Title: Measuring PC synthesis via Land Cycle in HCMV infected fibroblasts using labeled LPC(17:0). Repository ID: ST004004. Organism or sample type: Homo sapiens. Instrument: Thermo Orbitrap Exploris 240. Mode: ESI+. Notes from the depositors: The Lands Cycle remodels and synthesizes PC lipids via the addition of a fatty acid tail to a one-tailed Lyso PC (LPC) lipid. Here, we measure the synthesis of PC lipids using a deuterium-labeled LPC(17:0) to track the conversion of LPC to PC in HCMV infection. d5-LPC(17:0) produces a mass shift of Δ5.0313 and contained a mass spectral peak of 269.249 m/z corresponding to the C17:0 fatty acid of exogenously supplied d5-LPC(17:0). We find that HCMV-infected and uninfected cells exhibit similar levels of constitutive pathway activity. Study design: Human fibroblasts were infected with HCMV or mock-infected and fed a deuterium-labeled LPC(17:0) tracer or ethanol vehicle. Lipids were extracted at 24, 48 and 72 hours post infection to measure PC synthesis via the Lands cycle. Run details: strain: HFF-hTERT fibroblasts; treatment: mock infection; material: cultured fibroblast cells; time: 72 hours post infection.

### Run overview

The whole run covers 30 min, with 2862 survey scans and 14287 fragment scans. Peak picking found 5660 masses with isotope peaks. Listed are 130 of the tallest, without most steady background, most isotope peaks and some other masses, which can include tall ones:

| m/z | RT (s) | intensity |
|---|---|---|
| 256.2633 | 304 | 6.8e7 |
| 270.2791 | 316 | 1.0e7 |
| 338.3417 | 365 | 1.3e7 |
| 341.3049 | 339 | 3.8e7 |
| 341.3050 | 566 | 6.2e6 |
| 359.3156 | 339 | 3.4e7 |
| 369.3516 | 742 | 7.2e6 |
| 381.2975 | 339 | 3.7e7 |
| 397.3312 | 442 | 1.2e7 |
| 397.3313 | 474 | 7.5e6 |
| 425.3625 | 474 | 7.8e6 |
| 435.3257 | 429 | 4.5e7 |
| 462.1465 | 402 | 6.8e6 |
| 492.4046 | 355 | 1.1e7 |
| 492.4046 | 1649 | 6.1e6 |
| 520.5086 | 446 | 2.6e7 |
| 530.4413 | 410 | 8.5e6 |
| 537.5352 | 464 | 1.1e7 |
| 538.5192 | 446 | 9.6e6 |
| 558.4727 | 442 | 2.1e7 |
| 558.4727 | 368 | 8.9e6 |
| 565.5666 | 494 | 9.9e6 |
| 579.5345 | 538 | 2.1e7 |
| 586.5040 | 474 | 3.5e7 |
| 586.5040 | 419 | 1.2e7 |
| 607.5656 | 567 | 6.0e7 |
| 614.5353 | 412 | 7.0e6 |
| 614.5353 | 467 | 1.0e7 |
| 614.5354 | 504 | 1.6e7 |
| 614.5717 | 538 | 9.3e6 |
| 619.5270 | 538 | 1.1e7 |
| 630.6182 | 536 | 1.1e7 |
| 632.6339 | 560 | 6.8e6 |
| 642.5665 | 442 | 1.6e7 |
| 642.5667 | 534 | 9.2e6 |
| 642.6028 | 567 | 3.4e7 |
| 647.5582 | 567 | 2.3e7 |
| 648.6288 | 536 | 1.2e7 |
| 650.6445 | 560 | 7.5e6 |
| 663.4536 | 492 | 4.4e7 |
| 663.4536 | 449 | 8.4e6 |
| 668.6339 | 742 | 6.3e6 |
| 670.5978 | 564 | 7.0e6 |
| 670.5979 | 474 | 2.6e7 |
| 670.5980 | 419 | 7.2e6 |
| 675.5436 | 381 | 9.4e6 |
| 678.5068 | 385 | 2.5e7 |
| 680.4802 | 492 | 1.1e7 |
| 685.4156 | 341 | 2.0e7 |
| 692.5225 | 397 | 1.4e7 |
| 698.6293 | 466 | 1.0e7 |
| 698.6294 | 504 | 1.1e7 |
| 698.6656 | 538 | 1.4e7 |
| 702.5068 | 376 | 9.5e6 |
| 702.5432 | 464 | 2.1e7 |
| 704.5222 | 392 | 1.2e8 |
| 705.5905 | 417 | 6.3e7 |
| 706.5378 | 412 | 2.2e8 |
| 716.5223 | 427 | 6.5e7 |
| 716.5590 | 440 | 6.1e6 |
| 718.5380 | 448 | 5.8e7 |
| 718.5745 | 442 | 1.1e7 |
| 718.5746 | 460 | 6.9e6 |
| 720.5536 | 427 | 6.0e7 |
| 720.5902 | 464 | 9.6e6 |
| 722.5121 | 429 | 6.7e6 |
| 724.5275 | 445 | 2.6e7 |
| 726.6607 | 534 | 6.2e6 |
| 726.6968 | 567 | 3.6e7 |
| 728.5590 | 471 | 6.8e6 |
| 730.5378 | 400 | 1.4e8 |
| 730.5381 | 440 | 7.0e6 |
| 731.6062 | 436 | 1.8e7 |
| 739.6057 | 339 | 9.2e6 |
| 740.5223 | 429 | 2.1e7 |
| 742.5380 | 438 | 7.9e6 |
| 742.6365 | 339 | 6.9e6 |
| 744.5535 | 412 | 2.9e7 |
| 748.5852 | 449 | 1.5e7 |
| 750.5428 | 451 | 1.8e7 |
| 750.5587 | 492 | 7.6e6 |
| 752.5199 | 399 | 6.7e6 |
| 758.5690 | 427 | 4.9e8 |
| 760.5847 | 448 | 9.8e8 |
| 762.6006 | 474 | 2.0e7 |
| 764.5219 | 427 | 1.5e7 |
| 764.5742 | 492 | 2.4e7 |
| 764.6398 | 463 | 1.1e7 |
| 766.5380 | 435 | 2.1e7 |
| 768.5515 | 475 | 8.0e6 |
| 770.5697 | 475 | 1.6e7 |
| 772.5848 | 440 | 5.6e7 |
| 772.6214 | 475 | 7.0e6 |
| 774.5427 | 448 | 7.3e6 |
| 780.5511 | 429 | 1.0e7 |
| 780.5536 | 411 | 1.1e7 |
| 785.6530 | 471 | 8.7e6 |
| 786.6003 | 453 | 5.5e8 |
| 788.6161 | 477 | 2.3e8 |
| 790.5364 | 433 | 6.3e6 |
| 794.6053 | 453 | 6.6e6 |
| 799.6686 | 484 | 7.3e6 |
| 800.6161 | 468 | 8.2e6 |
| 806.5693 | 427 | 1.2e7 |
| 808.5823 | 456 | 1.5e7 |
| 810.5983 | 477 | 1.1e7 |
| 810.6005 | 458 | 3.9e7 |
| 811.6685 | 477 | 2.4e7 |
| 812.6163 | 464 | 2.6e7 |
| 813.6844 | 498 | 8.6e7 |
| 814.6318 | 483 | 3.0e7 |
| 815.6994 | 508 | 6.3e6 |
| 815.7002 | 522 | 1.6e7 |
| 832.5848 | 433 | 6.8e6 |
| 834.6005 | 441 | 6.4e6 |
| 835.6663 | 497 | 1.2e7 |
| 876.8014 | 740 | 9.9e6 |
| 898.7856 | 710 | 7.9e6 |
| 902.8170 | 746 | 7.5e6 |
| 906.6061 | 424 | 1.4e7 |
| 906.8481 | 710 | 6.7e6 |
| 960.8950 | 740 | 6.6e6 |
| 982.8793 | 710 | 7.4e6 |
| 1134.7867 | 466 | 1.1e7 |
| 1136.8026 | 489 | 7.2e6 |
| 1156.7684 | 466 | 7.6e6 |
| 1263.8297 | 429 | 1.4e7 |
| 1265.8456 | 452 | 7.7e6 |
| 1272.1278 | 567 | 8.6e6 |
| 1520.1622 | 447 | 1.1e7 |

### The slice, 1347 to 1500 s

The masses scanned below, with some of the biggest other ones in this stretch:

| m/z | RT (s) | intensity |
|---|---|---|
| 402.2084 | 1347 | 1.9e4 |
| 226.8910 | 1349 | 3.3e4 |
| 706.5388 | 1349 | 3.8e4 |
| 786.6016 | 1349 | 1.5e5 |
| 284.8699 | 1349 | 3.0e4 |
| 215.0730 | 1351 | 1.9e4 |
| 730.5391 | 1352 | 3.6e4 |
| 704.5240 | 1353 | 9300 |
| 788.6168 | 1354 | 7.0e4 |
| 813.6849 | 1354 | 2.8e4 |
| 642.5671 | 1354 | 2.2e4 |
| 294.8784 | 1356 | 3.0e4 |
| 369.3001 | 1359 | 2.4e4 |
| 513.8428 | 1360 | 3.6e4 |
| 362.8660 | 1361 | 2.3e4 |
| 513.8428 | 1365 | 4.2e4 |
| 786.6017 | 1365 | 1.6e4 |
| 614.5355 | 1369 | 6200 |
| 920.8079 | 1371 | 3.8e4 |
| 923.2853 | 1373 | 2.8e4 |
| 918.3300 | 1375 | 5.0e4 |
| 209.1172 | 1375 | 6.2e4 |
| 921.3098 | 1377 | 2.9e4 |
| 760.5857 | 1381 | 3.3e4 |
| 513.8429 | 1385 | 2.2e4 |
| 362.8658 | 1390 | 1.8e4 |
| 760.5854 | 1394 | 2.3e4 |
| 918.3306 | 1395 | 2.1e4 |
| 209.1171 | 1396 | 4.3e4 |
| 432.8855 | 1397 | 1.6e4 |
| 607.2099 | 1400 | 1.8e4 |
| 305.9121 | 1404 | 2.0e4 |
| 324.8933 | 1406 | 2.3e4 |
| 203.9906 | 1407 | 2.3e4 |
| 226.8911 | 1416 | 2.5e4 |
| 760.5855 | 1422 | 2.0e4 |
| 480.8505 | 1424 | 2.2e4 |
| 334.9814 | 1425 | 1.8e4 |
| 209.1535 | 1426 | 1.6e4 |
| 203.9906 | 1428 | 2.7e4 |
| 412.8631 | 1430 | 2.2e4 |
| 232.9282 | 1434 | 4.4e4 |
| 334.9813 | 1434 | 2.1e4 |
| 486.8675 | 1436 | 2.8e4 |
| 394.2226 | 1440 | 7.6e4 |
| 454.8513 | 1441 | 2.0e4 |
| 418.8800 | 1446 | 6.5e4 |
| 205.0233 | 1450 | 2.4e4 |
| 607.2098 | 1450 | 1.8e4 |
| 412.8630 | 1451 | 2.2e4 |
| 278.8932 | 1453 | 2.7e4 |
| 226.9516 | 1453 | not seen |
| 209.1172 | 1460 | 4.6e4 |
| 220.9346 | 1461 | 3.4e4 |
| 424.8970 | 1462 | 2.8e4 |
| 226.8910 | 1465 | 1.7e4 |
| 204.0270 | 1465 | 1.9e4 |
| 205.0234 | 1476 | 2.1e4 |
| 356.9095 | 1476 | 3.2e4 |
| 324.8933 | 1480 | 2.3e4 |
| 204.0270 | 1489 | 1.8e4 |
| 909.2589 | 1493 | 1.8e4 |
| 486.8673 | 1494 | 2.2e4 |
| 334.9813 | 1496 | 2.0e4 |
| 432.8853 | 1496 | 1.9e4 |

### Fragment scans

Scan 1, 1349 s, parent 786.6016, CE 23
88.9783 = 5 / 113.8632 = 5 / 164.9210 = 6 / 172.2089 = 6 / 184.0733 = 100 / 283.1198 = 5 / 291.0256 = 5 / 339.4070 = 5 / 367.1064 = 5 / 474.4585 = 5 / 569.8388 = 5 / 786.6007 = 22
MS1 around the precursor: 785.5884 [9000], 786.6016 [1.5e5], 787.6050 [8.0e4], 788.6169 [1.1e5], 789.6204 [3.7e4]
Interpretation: Fragments are those of a phosphatidylcholine. Mass fits PC 36:2, C44H84NO8P, as [M+H]+. Sum composition; the individual chains are not resolved.
Fragment ions:
184.0733 C5H15NO4P+
291.0256 C10H12O8P+
786.6007 precursor

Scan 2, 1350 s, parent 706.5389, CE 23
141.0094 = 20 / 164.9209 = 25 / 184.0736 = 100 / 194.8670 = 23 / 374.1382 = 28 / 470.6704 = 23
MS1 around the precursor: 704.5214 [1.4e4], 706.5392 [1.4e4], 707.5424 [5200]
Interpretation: phosphatidylcholine; PC 30:0; C38H76NO8P; [M+H]+.
Fragment ions:
184.0736 C5H15NO4P+

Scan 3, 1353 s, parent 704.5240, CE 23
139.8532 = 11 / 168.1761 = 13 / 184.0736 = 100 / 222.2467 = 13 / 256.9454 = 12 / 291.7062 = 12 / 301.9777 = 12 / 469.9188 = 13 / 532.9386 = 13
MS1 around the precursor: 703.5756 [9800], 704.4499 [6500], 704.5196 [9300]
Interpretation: Level 3: PC 30:1 | C38H74NO8P | [M+H]+.
Fragment ions:
184.0736 C5H15NO4P+

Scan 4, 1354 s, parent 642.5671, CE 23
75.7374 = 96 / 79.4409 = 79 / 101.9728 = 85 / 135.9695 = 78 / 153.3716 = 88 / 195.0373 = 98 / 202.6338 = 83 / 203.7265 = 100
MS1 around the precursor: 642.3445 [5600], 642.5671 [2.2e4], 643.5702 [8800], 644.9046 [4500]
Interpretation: The ion is C38H76NO6+. A better scan would help confirm this. Much of the strong signal is not assigned to this ion.

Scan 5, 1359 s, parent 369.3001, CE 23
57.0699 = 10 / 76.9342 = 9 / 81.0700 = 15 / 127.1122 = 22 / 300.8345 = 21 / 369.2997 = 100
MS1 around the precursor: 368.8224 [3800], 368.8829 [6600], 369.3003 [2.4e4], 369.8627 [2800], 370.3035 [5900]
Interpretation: The ion is C22H41O4+.
Fragment ions:
57.0699 C4H9+
81.0700 C6H9+
127.1122 C8H15O+
369.2997 precursor
Ranked candidates for C22H40O4 [M+H]+:
0.14 [4-(2-ethylhexanoyloxy)cyclohexyl] 2-ethylhexanoate, CCCCC(CC)C(=O)OC1CCC(OC(=O)C(CC)CCCC)CC1
0.09 [2-(2-ethylhexanoyloxy)cyclohexyl] 2-ethylhexanoate, CCCCC(CC)C(=O)OC1CCCCC1OC(=O)C(CC)CCCC
0.08 (4-octanoyloxycyclohexyl) octanoate, CCCCCCCC(=O)OC1CCC(OC(=O)CCCCCCC)CC1
0.06 [3-(2-ethylhexanoyloxy)cyclohexyl] 2-ethylhexanoate, CCCCC(CC)C(=O)OC1CCCC(OC(=O)C(CC)CCCC)C1
0.06 [(1R,2R)-2-octanoyloxycyclohexyl] octanoate, CCCCCCCC(=O)OC1CCCCC1OC(=O)CCCCCCC
0.57 not listed

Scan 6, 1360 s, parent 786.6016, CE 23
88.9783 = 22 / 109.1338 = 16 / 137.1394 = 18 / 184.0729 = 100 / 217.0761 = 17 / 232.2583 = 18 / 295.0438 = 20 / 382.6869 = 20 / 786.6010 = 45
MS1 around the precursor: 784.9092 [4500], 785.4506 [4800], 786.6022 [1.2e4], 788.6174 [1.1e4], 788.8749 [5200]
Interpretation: PC 36:2, C44H84NO8P, [M+H]+; phosphatidylcholine by its class-specific fragments.
Fragment ions:
184.0729 C5H15NO4P+
786.6010 precursor

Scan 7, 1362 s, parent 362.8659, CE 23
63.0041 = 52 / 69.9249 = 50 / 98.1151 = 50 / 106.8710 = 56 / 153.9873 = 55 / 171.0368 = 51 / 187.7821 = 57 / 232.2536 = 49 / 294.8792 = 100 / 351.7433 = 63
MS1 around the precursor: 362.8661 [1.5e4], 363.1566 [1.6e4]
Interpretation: Reads as inorganic or metal-containing ion. The spectrum may be mixed.

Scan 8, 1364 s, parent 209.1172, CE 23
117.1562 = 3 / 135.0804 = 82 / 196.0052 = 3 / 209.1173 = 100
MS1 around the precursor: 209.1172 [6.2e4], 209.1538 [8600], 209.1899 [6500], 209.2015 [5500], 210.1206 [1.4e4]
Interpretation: The ion is C12H17O3+.
Fragment ions:
135.0804 C9H11O+ (C3H6O2 lost)
209.1173 precursor

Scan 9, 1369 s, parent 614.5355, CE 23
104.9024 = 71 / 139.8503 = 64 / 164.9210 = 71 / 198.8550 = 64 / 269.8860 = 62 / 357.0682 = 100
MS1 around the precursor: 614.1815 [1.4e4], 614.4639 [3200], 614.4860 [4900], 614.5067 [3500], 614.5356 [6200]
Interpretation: Reads as inorganic or metal-containing ion. The spectrum may be mixed.

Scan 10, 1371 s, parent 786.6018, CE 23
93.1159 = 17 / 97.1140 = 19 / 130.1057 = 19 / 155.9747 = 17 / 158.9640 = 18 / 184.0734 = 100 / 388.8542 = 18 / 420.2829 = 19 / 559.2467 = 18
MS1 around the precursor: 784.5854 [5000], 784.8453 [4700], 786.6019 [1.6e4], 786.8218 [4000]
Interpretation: Fragments are those of a phosphatidylcholine. Mass fits PC 36:2, C44H84NO8P, as [M+H]+.
Fragment ions:
184.0734 C5H15NO4P+

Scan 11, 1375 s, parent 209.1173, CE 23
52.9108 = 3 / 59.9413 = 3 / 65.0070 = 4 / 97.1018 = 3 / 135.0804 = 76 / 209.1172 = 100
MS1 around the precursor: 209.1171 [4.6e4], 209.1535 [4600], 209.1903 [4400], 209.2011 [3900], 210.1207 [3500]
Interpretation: The ion is C12H17O3+.
Fragment ions:
97.1018 C7H13+
135.0804 C9H11O+ (C3H6O2 lost)
209.1172 precursor

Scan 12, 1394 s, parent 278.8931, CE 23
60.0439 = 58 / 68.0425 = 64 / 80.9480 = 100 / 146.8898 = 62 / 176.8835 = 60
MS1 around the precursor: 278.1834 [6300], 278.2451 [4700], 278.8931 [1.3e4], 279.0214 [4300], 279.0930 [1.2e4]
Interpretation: Reads as inorganic or metal-containing ion. The spectrum may be mixed.

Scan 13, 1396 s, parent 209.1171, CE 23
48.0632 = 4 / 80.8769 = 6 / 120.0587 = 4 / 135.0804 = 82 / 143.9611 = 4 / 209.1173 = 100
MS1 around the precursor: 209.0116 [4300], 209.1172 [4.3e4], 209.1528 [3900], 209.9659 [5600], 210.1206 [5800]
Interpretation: The ion is C12H17O3+.
Fragment ions:
135.0804 C9H11O+ (C3H6O2 lost)
209.1173 precursor

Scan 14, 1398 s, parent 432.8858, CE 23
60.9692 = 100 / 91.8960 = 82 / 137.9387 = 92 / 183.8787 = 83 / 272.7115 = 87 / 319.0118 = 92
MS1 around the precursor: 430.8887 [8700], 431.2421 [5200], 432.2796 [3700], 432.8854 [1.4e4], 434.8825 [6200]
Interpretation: Reads as inorganic or metal-containing ion.

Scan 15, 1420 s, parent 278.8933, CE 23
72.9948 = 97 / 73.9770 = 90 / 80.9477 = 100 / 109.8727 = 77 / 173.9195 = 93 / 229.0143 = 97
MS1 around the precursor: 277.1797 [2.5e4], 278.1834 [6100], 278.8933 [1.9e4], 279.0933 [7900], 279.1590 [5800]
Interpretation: Reads as inorganic or metal-containing ion.

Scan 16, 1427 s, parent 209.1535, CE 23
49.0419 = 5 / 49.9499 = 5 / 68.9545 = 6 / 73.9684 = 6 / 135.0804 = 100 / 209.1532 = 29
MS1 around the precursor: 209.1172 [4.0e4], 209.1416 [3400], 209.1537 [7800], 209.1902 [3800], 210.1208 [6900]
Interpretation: The ion is C13H21O2+.
Fragment ions:
135.0804 C9H11O+ (C4H10O lost)
209.1532 precursor

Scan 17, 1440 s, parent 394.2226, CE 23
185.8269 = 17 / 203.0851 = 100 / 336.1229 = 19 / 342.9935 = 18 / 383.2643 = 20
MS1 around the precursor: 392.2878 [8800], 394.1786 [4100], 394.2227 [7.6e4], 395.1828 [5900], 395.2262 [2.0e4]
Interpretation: Candidate ion formulas, none certain: C21H32NO6+ 0.25.

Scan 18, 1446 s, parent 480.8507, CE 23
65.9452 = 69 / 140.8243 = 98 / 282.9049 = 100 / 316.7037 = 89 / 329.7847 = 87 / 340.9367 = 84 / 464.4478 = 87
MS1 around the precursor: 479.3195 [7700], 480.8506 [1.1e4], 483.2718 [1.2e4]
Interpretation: Reads as inorganic or metal-containing ion.

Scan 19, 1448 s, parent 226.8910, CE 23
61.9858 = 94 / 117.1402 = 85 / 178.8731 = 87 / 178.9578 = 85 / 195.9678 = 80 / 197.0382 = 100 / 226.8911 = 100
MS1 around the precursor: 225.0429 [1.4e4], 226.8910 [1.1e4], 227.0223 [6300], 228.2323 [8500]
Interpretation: Reads as inorganic or metal-containing ion.

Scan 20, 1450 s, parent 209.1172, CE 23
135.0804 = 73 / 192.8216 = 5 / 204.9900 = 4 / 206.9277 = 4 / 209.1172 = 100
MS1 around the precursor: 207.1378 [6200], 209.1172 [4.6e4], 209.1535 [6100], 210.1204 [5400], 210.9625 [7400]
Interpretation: The ion is C12H17O3+.
Fragment ions:
135.0804 C9H11O+ (C3H6O2 lost)
209.1172 precursor

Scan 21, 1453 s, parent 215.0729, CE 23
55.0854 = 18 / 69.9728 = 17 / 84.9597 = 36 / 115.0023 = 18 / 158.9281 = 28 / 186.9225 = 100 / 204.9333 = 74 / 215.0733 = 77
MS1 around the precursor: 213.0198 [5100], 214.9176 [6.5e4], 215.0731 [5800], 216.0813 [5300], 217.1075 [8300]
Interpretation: Reads as inorganic or metal-containing ion. The spectrum may be mixed.

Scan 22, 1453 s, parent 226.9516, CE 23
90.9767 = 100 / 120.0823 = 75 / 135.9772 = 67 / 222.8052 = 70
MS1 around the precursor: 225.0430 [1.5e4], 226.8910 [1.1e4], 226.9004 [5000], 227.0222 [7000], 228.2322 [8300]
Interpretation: Reads as salt cluster ion.

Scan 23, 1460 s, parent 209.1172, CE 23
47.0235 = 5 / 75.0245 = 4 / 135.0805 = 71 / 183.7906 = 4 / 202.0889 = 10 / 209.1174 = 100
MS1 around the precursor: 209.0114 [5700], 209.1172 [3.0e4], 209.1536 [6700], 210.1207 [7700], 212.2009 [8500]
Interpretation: The ion is C12H17O3+.
Fragment ions:
135.0805 C9H11O+ (C3H6O2 lost)
209.1174 precursor

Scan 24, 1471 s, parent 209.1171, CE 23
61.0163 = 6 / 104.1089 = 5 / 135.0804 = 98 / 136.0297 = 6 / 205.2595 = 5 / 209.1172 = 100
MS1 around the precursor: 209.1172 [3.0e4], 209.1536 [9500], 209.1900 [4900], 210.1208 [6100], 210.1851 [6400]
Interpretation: The ion is C12H17O3+.
Fragment ions:
135.0804 C9H11O+ (C3H6O2 lost)
209.1172 precursor

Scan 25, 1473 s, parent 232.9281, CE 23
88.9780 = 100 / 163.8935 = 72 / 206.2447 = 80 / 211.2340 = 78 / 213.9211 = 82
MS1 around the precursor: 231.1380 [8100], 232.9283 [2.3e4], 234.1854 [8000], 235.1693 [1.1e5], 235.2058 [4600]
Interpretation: Reads as inorganic or metal-containing ion.

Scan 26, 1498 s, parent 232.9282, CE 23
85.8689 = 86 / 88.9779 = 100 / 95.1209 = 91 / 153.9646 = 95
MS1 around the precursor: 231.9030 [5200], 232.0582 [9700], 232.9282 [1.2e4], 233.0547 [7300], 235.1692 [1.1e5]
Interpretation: Reads as inorganic or metal-containing ion.

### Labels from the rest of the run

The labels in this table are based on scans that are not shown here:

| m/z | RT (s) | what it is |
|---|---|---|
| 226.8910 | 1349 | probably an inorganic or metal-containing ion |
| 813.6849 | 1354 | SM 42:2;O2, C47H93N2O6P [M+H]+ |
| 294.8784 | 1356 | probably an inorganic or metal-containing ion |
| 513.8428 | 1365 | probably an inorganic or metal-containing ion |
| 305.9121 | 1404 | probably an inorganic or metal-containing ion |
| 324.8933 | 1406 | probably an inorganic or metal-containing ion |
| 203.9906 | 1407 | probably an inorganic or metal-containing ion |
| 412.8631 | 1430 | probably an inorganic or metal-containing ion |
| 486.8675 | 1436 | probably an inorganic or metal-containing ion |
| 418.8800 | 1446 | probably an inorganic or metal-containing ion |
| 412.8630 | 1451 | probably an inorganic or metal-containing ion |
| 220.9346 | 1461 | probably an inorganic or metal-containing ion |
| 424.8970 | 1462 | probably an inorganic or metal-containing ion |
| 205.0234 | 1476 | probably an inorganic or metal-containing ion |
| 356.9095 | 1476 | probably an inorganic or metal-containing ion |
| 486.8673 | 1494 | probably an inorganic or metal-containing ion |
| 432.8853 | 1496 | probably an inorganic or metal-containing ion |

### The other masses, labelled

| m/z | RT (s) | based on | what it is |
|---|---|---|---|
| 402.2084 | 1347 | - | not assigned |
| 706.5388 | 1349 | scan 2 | PC 30:0, C38H76NO8P [M+H]+ |
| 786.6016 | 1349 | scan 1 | PC 36:2, C44H84NO8P [M+H]+ |
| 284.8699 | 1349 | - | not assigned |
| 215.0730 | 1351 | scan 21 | probably an inorganic or metal-containing ion |
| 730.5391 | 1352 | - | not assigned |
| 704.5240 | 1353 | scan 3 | PC 30:1, C38H74NO8P [M+H]+ |
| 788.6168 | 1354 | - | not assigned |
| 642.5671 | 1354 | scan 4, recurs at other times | probably C38H76NO6+ (the spectrum may be mixed) (perhaps background, or a peak's tail) |
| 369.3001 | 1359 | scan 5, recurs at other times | C22H41O4+ (perhaps background, or a peak's tail) |
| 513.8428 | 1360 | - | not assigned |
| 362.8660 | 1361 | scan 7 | probably an inorganic or metal-containing ion |
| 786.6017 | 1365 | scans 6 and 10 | PC 36:2, C44H84NO8P [M+H]+ |
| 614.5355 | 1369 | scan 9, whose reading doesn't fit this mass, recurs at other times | not assigned (perhaps background, or a peak's tail) |
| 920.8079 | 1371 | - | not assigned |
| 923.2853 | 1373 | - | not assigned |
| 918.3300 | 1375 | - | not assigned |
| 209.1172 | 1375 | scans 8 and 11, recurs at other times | C12H17O3+ (perhaps background, or a peak's tail) |
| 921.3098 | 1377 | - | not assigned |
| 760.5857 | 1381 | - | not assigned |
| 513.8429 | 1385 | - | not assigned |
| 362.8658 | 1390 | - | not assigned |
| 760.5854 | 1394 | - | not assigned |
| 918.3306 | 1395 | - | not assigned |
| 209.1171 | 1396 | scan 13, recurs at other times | C12H17O3+ (perhaps background, or a peak's tail) |
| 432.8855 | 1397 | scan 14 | probably an inorganic or metal-containing ion |
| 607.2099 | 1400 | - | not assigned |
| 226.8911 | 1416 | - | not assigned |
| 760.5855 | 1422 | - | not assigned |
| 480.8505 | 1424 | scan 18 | probably an inorganic or metal-containing ion |
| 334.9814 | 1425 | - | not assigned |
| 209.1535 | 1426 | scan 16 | C13H21O2+ |
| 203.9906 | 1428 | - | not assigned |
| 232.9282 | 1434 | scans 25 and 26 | probably an inorganic or metal-containing ion |
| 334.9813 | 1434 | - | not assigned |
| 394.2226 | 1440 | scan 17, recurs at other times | not assigned (perhaps background, or a peak's tail) |
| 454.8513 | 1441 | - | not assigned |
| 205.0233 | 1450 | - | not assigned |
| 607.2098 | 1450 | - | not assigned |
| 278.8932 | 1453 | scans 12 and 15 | probably an inorganic or metal-containing ion |
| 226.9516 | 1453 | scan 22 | probably a salt cluster ion (not in the survey scan, so doubtful) |
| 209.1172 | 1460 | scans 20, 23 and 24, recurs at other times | C12H17O3+ (perhaps background, or a peak's tail) |
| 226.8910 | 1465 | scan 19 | probably an inorganic or metal-containing ion |
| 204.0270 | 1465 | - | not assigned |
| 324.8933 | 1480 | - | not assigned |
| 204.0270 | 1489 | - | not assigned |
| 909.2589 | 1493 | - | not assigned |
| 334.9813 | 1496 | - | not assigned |